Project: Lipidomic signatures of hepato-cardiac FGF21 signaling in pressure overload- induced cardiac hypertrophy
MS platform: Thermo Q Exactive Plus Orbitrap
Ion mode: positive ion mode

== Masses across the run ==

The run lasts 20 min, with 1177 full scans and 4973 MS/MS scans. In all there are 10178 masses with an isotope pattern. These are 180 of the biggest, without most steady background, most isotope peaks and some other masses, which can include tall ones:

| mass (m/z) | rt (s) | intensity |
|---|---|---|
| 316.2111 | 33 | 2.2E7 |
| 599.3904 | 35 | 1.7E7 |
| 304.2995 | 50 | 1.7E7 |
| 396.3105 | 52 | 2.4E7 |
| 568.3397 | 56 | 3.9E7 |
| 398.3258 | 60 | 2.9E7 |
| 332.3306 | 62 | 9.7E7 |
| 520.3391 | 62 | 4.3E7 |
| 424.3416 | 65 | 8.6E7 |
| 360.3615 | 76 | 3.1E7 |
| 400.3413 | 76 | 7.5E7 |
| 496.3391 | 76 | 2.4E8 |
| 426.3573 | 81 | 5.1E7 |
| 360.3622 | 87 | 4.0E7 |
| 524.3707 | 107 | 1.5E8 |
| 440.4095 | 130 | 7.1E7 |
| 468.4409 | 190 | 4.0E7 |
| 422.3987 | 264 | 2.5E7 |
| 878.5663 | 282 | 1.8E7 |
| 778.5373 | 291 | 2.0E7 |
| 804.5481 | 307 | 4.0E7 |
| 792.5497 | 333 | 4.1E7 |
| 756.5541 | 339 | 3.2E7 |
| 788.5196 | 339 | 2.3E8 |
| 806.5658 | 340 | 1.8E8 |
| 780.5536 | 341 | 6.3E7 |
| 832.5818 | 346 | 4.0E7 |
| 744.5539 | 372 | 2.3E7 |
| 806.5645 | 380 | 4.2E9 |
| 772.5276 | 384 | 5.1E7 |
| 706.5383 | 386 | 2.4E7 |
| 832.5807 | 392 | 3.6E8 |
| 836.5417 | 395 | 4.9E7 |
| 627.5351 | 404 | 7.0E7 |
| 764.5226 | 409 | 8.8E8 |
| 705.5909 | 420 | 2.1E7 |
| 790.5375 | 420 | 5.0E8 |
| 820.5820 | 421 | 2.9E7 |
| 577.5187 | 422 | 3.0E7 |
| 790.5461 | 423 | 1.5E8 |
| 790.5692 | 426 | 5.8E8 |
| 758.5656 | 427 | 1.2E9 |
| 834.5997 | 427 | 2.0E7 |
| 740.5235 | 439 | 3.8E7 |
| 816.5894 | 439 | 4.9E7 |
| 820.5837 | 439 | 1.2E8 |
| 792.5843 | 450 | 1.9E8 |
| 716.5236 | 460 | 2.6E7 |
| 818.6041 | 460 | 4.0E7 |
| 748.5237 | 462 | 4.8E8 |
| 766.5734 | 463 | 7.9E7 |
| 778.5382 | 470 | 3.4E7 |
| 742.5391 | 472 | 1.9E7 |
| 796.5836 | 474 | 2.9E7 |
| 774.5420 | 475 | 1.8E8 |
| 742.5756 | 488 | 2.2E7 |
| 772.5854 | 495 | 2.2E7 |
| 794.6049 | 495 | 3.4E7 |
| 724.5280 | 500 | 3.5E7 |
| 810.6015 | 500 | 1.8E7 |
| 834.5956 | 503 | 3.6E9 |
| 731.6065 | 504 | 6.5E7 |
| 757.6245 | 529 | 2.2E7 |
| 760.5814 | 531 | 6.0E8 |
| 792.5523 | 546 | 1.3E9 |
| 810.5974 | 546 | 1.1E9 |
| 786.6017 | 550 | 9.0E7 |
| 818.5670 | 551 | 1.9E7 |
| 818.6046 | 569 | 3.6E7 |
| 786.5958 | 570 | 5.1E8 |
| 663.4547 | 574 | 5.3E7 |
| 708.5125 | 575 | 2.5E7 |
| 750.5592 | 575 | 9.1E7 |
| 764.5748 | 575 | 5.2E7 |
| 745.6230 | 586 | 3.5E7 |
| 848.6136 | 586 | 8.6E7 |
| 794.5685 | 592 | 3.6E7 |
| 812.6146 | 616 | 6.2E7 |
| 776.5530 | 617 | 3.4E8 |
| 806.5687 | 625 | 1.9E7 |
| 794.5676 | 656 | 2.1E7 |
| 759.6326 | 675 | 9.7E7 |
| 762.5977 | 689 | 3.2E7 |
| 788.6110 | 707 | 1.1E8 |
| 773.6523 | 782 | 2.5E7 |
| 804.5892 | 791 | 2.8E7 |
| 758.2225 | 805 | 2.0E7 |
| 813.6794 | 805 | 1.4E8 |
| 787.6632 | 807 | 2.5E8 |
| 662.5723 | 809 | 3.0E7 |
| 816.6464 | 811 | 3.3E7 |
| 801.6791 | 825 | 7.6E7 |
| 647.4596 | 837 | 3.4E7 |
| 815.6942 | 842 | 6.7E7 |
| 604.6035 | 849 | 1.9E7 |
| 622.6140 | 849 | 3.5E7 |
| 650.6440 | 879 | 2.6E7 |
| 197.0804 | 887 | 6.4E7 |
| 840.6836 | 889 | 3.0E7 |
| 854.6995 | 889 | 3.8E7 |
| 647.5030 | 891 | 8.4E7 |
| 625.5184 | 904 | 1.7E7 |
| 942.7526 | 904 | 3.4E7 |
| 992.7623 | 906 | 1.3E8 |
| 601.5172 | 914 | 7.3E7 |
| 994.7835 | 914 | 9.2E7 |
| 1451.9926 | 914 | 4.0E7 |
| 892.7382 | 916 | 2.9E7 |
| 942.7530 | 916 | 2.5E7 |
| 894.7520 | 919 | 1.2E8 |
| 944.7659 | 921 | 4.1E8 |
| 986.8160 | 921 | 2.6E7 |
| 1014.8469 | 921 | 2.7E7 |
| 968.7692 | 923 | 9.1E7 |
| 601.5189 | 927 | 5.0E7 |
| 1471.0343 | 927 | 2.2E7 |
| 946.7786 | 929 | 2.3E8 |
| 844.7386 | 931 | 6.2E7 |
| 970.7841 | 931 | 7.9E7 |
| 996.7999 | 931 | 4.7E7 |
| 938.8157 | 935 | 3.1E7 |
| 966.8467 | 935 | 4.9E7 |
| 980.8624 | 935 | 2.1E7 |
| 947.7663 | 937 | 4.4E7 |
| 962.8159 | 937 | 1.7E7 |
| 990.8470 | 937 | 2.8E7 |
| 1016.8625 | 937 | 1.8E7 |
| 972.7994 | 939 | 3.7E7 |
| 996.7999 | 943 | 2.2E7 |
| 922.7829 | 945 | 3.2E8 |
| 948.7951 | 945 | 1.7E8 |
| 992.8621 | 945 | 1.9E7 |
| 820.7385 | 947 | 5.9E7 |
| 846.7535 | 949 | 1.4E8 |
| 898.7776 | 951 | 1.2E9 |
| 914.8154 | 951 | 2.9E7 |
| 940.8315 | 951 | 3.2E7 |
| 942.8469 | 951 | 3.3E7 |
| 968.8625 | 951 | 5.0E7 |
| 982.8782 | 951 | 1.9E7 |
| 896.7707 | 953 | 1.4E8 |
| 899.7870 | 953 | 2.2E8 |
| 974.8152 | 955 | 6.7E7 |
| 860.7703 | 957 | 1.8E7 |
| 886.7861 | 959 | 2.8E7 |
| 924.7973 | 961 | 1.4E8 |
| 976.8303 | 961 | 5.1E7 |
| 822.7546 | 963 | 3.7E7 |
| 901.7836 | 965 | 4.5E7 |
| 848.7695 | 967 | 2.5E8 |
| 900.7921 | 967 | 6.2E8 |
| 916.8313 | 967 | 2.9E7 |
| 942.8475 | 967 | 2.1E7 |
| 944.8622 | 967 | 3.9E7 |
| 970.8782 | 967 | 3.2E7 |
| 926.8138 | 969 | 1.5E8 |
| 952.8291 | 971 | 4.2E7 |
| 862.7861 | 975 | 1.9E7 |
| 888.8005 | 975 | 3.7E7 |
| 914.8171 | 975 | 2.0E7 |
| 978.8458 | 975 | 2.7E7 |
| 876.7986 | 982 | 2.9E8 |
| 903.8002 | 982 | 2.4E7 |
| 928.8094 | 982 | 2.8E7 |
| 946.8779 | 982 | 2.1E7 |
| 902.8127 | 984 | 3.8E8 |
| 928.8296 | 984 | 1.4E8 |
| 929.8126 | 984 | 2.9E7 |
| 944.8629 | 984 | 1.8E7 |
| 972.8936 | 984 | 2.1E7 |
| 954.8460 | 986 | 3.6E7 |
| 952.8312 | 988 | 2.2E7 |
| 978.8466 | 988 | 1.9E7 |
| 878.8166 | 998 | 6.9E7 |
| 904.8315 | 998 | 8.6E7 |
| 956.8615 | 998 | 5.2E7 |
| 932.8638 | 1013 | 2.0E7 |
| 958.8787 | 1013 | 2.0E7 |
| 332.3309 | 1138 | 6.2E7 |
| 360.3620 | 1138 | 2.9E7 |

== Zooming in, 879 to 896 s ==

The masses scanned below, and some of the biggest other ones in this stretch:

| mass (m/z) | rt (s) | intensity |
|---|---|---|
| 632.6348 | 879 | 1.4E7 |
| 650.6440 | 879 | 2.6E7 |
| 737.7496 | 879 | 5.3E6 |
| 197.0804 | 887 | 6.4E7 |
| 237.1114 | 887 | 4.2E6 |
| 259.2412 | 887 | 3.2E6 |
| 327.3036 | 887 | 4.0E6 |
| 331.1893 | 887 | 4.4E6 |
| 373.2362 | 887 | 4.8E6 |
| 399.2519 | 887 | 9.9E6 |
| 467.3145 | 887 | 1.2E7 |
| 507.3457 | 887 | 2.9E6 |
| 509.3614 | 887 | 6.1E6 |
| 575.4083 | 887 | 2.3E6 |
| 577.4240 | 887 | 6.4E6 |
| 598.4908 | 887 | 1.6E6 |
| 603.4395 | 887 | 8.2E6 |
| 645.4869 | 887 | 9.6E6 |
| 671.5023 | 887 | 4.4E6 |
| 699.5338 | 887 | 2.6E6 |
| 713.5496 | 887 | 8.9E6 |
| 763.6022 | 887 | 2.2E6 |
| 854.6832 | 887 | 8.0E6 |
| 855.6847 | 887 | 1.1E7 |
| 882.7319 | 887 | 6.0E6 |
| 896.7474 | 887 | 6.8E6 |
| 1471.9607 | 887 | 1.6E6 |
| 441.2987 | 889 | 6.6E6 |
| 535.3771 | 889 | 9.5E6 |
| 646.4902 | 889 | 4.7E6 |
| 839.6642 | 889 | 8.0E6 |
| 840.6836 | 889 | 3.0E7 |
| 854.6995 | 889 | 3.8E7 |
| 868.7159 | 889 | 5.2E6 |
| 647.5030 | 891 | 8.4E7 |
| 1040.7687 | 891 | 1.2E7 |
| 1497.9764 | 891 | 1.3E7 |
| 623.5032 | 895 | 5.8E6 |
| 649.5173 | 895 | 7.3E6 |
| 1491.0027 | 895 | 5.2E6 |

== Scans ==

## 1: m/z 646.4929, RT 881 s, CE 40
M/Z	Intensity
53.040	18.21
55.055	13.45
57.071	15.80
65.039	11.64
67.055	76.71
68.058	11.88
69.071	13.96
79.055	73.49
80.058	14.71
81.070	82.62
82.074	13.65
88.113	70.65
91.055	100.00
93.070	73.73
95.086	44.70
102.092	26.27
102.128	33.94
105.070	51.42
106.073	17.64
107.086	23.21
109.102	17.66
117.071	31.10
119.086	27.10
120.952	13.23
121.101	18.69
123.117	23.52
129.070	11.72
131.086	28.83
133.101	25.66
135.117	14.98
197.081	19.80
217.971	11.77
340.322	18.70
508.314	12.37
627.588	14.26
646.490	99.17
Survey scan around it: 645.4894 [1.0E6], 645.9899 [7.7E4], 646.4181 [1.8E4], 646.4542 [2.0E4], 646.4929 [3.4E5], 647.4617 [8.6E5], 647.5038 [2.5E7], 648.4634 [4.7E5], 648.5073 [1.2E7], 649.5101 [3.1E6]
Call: By mass alone: 135.117 C10H15+, 133.101 C10H13+, 131.086 C10H11+, 129.070 C10H9+, 123.117 C9H15+, 121.101 C9H13+, 119.086 C9H11+, 117.071 C9H9+, 109.102 C8H13+, 107.086 C8H11+, 105.070 C8H9+, 102.128 C6H16N+, 102.092 C5H12NO+, 95.086 C7H11+, 93.070 C7H9+, 91.055 C7H7+, 88.113 C5H14N+, 81.070 C6H9+, 79.055 C6H7+, 69.071 C5H9+, 67.055 C5H7+, 65.039 C5H5+, 57.071 C4H9+, 55.055 C4H7+, 53.040 C4H5+. No confident formula. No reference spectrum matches.

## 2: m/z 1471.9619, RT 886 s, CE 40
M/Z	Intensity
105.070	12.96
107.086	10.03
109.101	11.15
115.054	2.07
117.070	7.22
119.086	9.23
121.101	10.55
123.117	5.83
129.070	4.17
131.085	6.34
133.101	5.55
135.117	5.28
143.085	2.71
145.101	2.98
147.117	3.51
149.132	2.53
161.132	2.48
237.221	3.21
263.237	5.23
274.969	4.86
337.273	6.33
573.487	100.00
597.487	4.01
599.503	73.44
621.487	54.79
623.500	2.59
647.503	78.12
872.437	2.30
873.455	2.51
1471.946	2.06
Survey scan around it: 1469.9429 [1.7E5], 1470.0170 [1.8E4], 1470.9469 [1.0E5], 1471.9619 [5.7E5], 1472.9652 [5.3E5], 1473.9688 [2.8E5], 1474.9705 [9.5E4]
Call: Tentative composition C83H141O17P2+. Much of the strong signal is not assigned to this ion.

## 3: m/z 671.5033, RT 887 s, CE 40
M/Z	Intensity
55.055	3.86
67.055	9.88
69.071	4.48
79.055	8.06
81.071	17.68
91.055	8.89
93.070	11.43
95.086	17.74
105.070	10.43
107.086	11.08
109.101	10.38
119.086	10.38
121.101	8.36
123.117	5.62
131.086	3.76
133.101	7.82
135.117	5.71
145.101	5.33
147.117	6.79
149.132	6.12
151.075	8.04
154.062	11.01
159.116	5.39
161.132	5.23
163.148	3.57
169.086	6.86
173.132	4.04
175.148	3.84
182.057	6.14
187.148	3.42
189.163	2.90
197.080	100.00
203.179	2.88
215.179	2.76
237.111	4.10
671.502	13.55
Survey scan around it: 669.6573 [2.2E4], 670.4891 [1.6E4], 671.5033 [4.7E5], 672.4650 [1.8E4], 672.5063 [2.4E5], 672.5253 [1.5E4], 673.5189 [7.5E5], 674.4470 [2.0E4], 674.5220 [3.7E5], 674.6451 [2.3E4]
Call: By mass alone: 149.132 C11H17+, 147.117 C11H15+, 145.101 C11H13+, 135.117 C10H15+, 133.101 C10H13+, 123.117 C9H15+, 121.101 C9H13+, 119.086 C9H11+, 109.101 C8H13+, 107.086 C8H11+, 105.070 C8H9+, 95.086 C7H11+, 93.070 C7H9+, 91.055 C7H7+, 81.071 C6H9+, 79.055 C6H7+, 67.055 C5H7+. No confident formula. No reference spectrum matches.

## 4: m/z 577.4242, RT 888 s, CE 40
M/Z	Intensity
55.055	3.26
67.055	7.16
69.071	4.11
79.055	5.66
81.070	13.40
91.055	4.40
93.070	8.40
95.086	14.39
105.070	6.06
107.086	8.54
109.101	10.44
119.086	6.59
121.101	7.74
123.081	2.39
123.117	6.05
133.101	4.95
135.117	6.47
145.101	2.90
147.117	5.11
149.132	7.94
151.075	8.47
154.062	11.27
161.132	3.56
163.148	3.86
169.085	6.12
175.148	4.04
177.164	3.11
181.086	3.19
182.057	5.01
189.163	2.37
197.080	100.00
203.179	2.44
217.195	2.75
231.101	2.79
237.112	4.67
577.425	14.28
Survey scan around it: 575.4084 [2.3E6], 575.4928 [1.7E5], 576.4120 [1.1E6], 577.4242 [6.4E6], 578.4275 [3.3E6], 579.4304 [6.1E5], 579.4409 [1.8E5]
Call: Tentative composition C38H57O4+. Confidence 0.89.
Assigned peaks: 67.055 C5H7+ | 69.071 C5H9+ | 79.055 C6H7+ | 81.070 C6H9+ | 91.055 C7H7+ | 93.070 C7H9+ | 95.086 C7H11+ | 105.070 C8H9+ | 107.086 C8H11+ | 109.101 C8H13+ | 119.086 C9H11+ | 121.101 C9H13+ | 123.117 C9H15+ | 133.101 C10H13+ | 135.117 C10H15+ | 147.117 C11H15+ | 149.132 C11H17+ | 151.075 C9H11O2+ | 154.062 C8H10O3+• | 169.085 C9H13O3+ | 175.148 C13H19+ | 197.080 C10H13O4+ | 237.112 C13H17O4+ | 577.425 C38H57O4+ precursor

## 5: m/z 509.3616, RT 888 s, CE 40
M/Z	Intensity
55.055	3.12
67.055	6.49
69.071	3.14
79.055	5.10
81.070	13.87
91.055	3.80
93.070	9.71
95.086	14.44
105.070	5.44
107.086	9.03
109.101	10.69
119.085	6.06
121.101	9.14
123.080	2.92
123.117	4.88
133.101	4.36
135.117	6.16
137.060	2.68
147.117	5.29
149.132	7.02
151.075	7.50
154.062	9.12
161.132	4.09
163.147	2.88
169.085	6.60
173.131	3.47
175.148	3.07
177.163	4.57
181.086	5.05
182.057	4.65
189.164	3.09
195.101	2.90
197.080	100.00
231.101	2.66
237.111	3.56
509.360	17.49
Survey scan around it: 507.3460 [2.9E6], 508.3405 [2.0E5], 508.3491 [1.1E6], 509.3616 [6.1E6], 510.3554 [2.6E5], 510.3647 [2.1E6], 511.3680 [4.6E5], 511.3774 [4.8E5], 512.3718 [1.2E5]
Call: Tentative composition C33H49O4+. Confidence 0.59.
Assigned peaks: 67.055 C5H7+ | 79.055 C6H7+ | 81.070 C6H9+ | 93.070 C7H9+ | 95.086 C7H11+ | 105.070 C8H9+ | 107.086 C8H11+ | 109.101 C8H13+ | 119.085 C9H11+ | 121.101 C9H13+ | 123.117 C9H15+ | 133.101 C10H13+ | 135.117 C10H15+ | 147.117 C11H15+ | 149.132 C11H17+ | 151.075 C9H11O2+ | 169.085 C9H13O3+ | 177.163 C13H21+ | 181.086 C10H13O3+ | 197.080 C10H13O4+ | 509.360 C33H49O4+ precursor

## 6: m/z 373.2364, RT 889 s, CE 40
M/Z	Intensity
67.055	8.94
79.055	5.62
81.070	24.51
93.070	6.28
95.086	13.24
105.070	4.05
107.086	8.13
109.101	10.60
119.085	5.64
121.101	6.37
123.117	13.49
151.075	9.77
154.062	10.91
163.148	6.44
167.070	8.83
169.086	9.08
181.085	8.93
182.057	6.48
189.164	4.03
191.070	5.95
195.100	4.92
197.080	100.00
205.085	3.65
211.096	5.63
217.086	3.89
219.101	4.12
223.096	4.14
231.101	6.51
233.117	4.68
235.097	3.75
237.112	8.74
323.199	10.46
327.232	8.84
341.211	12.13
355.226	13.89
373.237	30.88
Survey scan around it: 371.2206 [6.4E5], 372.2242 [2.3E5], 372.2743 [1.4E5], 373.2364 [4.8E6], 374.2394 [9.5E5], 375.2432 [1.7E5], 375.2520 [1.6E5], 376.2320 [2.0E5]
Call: The ion is C23H33O4+. Confidence 0.98.
Assigned peaks: 67.055 C5H7+ | 79.055 C6H7+ | 81.070 C6H9+ | 93.070 C7H9+ | 95.086 C7H11+ | 105.070 C8H9+ | 107.086 C8H11+ | 109.101 C8H13+ | 119.085 C9H11+ | 121.101 C9H13+ | 123.117 C9H15+ | 151.075 C9H11O2+ | 154.062 C8H10O3+• | 163.148 C12H19+ | 167.070 C9H11O3+ | 169.086 C9H13O3+ | 189.164 C14H21+ | 191.070 C11H11O3+ | 197.080 C10H13O4+ | 219.101 C13H15O3+ | 223.096 C12H15O4+ | 231.101 C14H15O3+ | 233.117 C14H17O3+ | 237.112 C13H17O4+ | 327.232 C22H31O2+ (loss of CH2O2) | 341.211 C22H29O3+ (loss of CH4O) | 355.226 C23H31O3+ (loss of H2O) | 373.237 C23H33O4+ precursor

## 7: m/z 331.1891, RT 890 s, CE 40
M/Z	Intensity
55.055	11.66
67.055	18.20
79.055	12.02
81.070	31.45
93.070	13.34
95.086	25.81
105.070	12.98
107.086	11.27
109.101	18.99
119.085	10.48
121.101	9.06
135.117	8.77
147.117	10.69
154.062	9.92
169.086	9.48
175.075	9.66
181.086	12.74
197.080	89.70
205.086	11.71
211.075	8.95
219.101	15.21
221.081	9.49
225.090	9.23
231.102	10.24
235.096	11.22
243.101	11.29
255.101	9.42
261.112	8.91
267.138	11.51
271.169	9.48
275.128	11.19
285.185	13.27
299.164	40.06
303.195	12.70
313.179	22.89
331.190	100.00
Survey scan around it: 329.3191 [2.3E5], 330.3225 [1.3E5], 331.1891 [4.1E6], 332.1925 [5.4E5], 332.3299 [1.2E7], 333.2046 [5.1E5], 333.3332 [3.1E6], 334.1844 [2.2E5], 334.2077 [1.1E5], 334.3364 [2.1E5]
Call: The ion is C20H27O4+. Confidence 0.99.
Assigned peaks: 55.055 C4H7+ | 67.055 C5H7+ | 79.055 C6H7+ | 81.070 C6H9+ | 93.070 C7H9+ | 95.086 C7H11+ | 105.070 C8H9+ | 107.086 C8H11+ | 109.101 C8H13+ | 119.085 C9H11+ | 121.101 C9H13+ | 135.117 C10H15+ | 147.117 C11H15+ | 154.062 C8H10O3+• | 169.086 C9H13O3+ | 175.075 C11H11O2+ | 181.086 C10H13O3+ | 197.080 C10H13O4+ | 205.086 C12H13O3+ | 221.081 C12H13O4+ | 231.102 C14H15O3+ | 235.096 C13H15O4+ (loss of C7H12) | 243.101 C15H15O3+ (loss of C5H12O) | 261.112 C15H17O4+ (loss of C5H10) | 267.138 C18H19O2+ | 271.169 C18H23O2+ (loss of C2H4O2) | 275.128 C16H19O4+ (loss of C4H8) | 285.185 C19H25O2+ (loss of CH2O2) | 299.164 C19H23O3+ (loss of CH4O) | 303.195 C19H27O3+ (loss of CO) | 313.179 C20H25O3+ (loss of H2O) | 331.190 C20H27O4+ precursor

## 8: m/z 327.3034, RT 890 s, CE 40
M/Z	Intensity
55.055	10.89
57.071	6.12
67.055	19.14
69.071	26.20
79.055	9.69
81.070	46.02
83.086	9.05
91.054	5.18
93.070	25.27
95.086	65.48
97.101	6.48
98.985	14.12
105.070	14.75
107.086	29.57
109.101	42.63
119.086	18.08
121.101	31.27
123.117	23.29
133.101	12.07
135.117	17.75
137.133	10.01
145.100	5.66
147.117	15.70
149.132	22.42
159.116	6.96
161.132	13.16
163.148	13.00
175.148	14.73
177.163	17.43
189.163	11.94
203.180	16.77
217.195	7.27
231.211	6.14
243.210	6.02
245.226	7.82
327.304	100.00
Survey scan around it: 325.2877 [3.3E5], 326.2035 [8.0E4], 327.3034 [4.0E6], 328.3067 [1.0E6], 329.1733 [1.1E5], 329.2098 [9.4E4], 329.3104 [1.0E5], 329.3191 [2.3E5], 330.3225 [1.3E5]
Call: The ion is C24H39+. Confidence 0.92.
Assigned peaks: 55.055 C4H7+ | 57.071 C4H9+ | 67.055 C5H7+ | 69.071 C5H9+ | 79.055 C6H7+ | 81.070 C6H9+ | 83.086 C6H11+ | 91.054 C7H7+ | 93.070 C7H9+ | 95.086 C7H11+ | 97.101 C7H13+ | 105.070 C8H9+ | 107.086 C8H11+ | 109.101 C8H13+ | 119.086 C9H11+ | 121.101 C9H13+ | 123.117 C9H15+ | 133.101 C10H13+ | 135.117 C10H15+ | 137.133 C10H17+ | 147.117 C11H15+ | 149.132 C11H17+ | 161.132 C12H17+ | 163.148 C12H19+ | 177.163 C13H21+ | 203.180 C15H23+ | 217.195 C16H25+ | 231.211 C17H27+ (loss of C7H12) | 243.210 C18H27+ (loss of C6H12) | 245.226 C18H29+ (loss of C6H10) | 327.304 C24H39+ precursor

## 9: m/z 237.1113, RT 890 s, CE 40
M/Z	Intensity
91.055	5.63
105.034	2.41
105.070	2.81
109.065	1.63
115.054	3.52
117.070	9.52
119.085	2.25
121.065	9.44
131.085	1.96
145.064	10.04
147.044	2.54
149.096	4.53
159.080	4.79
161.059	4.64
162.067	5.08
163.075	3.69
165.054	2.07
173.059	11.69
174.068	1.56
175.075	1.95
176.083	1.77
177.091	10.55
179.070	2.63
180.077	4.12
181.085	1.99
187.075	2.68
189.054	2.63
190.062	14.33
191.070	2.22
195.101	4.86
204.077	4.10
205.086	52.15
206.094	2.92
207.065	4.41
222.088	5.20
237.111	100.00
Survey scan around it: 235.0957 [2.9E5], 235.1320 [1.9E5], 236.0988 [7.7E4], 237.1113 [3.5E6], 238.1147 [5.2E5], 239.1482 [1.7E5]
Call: The ion is C13H17O4+. Confidence 0.99.
Assigned peaks: 91.055 C7H7+ | 105.034 C7H5O+ | 105.070 C8H9+ | 115.054 C9H7+ | 117.070 C9H9+ | 119.085 C9H11+ | 121.065 C8H9O+ | 145.064 C10H9O+ (loss of C3H8O3) | 147.044 C9H7O2+ (loss of C4H10O2) | 149.096 C10H13O+ (loss of C3H4O3) | 159.080 C11H11O+ (loss of C2H6O3) | 161.059 C10H9O2+ (loss of C3H8O2) | 177.091 C11H13O2+ (loss of C2H4O2) | 179.070 C10H11O3+ (loss of C3H6O) | 189.054 C11H9O3+ | 190.062 C11H10O3+• | 191.070 C11H11O3+ (loss of C2H6O) | 195.101 C11H15O3+ (loss of C2H2O) | 205.086 C12H13O3+ (loss of CH4O) | 207.065 C11H11O4+ (loss of C2H6) | 237.111 C13H17O4+ precursor

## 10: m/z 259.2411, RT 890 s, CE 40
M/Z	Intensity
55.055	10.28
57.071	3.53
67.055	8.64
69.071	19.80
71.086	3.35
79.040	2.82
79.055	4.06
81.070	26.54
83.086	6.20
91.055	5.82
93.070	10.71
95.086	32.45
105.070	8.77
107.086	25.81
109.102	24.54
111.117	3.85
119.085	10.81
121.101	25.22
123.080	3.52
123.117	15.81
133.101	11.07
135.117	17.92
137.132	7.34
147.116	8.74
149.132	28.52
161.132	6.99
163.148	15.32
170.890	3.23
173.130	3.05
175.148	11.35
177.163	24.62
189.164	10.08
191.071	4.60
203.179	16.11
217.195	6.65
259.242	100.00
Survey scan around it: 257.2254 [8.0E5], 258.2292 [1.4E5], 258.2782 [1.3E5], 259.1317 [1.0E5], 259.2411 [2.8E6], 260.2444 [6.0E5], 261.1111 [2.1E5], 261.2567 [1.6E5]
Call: The ion is C19H31+. Confidence 1.00.
Assigned peaks: 55.055 C4H7+ | 57.071 C4H9+ | 67.055 C5H7+ | 69.071 C5H9+ | 71.086 C5H11+ | 79.055 C6H7+ | 81.070 C6H9+ | 83.086 C6H11+ | 91.055 C7H7+ | 93.070 C7H9+ | 95.086 C7H11+ | 105.070 C8H9+ | 107.086 C8H11+ | 109.102 C8H13+ | 111.117 C8H15+ | 119.085 C9H11+ | 121.101 C9H13+ | 123.117 C9H15+ | 133.101 C10H13+ | 135.117 C10H15+ | 137.132 C10H17+ | 147.116 C11H15+ | 149.132 C11H17+ | 163.148 C12H19+ (loss of C7H12) | 175.148 C13H19+ (loss of C6H12) | 189.164 C14H21+ (loss of C5H10) | 217.195 C16H25+ (loss of C3H6) | 259.242 C19H31+ precursor

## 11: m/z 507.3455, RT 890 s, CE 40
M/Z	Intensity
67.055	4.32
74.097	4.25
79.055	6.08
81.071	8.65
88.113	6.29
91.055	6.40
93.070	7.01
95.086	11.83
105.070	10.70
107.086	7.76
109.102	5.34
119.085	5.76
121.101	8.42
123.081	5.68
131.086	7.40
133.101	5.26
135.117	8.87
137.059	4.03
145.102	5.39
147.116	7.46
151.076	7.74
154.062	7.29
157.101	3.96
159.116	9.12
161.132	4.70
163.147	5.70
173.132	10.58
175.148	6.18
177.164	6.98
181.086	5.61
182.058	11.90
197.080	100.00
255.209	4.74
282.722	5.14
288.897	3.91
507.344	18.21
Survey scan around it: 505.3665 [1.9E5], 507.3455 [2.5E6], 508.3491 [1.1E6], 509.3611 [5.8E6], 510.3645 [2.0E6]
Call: Ranked ion formulas (unconfirmed): C33H47O4+ 0.56. Assuming C33H47O4+: fragment formulas: 197.080 C10H13O4+, 181.086 C10H13O3+, 177.164 C13H21+, 173.132 C13H17+, 151.076 C9H11O2+, 147.116 C11H15+, 145.102 C11H13+, 137.059 C8H9O2+, 135.117 C10H15+, 133.101 C10H13+, 131.086 C10H11+, 123.081 C8H11O+, 121.101 C9H13+, 119.085 C9H11+, 109.102 C8H13+, 107.086 C8H11+, 105.070 C8H9+, 95.086 C7H11+, 93.070 C7H9+, 91.055 C7H7+, 81.071 C6H9+, 79.055 C6H7+, 67.055 C5H7+. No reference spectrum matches.

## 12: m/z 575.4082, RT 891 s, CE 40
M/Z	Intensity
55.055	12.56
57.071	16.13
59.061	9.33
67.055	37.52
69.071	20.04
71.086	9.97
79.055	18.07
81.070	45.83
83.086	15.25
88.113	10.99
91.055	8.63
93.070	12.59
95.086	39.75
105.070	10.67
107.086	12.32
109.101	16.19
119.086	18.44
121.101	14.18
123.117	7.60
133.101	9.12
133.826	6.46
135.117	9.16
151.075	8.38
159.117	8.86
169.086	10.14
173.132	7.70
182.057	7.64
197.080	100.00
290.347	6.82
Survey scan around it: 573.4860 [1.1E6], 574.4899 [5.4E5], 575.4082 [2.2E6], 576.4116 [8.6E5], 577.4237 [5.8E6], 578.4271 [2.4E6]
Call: By mass alone: 159.117 C12H15+, 135.117 C10H15+, 133.101 C10H13+, 123.117 C9H15+, 121.101 C9H13+, 119.086 C9H11+, 109.101 C8H13+, 107.086 C8H11+, 105.070 C8H9+, 95.086 C7H11+, 93.070 C7H9+, 91.055 C7H7+, 88.113 C5H14N+, 83.086 C6H11+, 81.070 C6H9+, 79.055 C6H7+, 71.086 C5H11+, 69.071 C5H9+, 67.055 C5H7+, 59.061 C2H7N2+, 57.071 C4H9+, 55.055 C4H7+. No confident formula. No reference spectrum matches.

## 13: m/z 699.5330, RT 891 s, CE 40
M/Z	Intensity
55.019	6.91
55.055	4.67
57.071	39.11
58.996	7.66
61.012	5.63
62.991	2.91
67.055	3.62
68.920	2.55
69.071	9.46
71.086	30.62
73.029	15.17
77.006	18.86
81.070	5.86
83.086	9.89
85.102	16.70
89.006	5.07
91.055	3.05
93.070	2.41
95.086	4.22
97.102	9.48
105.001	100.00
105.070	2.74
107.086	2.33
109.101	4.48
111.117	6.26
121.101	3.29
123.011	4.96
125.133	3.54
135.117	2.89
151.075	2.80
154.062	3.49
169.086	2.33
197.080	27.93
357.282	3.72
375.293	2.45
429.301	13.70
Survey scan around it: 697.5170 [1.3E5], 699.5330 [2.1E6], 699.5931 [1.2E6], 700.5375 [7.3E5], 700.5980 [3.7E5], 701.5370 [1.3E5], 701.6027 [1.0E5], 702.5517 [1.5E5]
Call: By mass alone: 111.117 C8H15+, 97.102 C7H13+, 85.102 C6H13+, 83.086 C6H11+, 81.070 C6H9+, 73.029 C3H5O2+, 71.086 C5H11+, 69.071 C5H9+, 57.071 C4H9+, 55.019 C3H3O+. No confident formula. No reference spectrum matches.

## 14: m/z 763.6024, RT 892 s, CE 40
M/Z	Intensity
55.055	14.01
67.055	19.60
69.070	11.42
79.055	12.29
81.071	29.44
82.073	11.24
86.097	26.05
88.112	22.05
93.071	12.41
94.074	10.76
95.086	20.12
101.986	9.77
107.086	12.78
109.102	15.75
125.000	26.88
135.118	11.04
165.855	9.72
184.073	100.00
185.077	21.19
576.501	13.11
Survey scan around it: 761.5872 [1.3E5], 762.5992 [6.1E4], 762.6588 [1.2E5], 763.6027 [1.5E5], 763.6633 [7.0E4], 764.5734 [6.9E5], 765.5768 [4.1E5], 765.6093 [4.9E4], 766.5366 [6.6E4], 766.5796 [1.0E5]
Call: By mass alone: 135.118 C10H15+, 109.102 C8H13+, 107.086 C8H11+, 95.086 C7H11+, 93.071 C7H9+, 88.112 C5H14N+, 86.097 C5H12N+, 81.071 C6H9+, 79.055 C6H7+, 69.070 C5H9+, 67.055 C5H7+, 55.055 C4H7+. No confident formula. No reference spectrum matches.

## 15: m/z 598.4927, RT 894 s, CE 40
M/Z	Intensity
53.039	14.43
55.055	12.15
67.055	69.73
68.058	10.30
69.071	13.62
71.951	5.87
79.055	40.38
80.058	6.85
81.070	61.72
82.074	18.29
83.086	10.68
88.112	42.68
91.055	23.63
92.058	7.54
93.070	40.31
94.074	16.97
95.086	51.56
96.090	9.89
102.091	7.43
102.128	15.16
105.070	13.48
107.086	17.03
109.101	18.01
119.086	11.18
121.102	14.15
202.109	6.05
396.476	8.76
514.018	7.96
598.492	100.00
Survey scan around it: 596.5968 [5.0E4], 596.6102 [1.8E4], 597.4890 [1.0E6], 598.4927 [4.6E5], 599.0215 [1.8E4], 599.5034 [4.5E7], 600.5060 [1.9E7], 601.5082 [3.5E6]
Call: Tentative composition C39H65O4+.

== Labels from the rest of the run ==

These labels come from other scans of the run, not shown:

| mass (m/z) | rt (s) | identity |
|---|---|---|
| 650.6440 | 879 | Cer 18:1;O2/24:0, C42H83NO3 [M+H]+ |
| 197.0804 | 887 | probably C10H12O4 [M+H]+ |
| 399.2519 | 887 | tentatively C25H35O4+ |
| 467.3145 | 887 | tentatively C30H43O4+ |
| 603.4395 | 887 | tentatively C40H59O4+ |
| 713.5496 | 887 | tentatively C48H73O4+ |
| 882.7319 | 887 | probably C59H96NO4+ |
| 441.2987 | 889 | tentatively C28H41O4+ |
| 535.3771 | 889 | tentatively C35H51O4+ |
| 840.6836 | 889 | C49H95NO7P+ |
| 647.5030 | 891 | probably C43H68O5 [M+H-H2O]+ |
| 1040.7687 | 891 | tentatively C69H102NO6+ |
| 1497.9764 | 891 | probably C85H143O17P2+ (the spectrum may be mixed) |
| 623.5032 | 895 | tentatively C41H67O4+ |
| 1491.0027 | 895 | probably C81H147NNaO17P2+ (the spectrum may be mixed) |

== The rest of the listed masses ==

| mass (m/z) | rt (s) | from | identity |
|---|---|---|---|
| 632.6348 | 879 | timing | probably [M+H-H2O]+ of the molecule that gives 650.6440 (Cer 18:1;O2/24:0) |
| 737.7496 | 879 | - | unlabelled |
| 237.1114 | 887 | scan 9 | C13H17O4+ |
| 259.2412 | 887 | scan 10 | C19H31+ |
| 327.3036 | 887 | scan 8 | C24H39+ |
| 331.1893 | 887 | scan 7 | C20H27O4+ |
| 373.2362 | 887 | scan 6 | C23H33O4+ |
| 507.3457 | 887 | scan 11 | unlabelled |
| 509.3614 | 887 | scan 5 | tentatively C33H49O4+ |
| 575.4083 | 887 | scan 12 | unlabelled |
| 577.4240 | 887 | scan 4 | tentatively C38H57O4+ |
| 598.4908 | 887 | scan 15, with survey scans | probably an isotope peak of 597.4874 |
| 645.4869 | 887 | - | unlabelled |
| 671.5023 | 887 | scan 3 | unlabelled |
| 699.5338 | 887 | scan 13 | unlabelled |
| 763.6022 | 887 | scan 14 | unlabelled |
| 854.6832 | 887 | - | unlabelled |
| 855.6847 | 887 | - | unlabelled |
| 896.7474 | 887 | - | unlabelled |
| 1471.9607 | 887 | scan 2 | tentatively C83H141O17P2+ (the spectrum may be mixed) |
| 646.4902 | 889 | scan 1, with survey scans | probably an isotope peak of 645.4869 |
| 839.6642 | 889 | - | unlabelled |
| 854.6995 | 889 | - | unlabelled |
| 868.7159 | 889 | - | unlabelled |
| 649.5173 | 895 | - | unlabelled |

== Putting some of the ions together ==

- At 879 s, 2 masses probably come from one molecule, Cer 18:1;O2/24:0 (C42H83NO3): 650.6440 [M+H]+ and 632.6348 [M+H-H2O]+.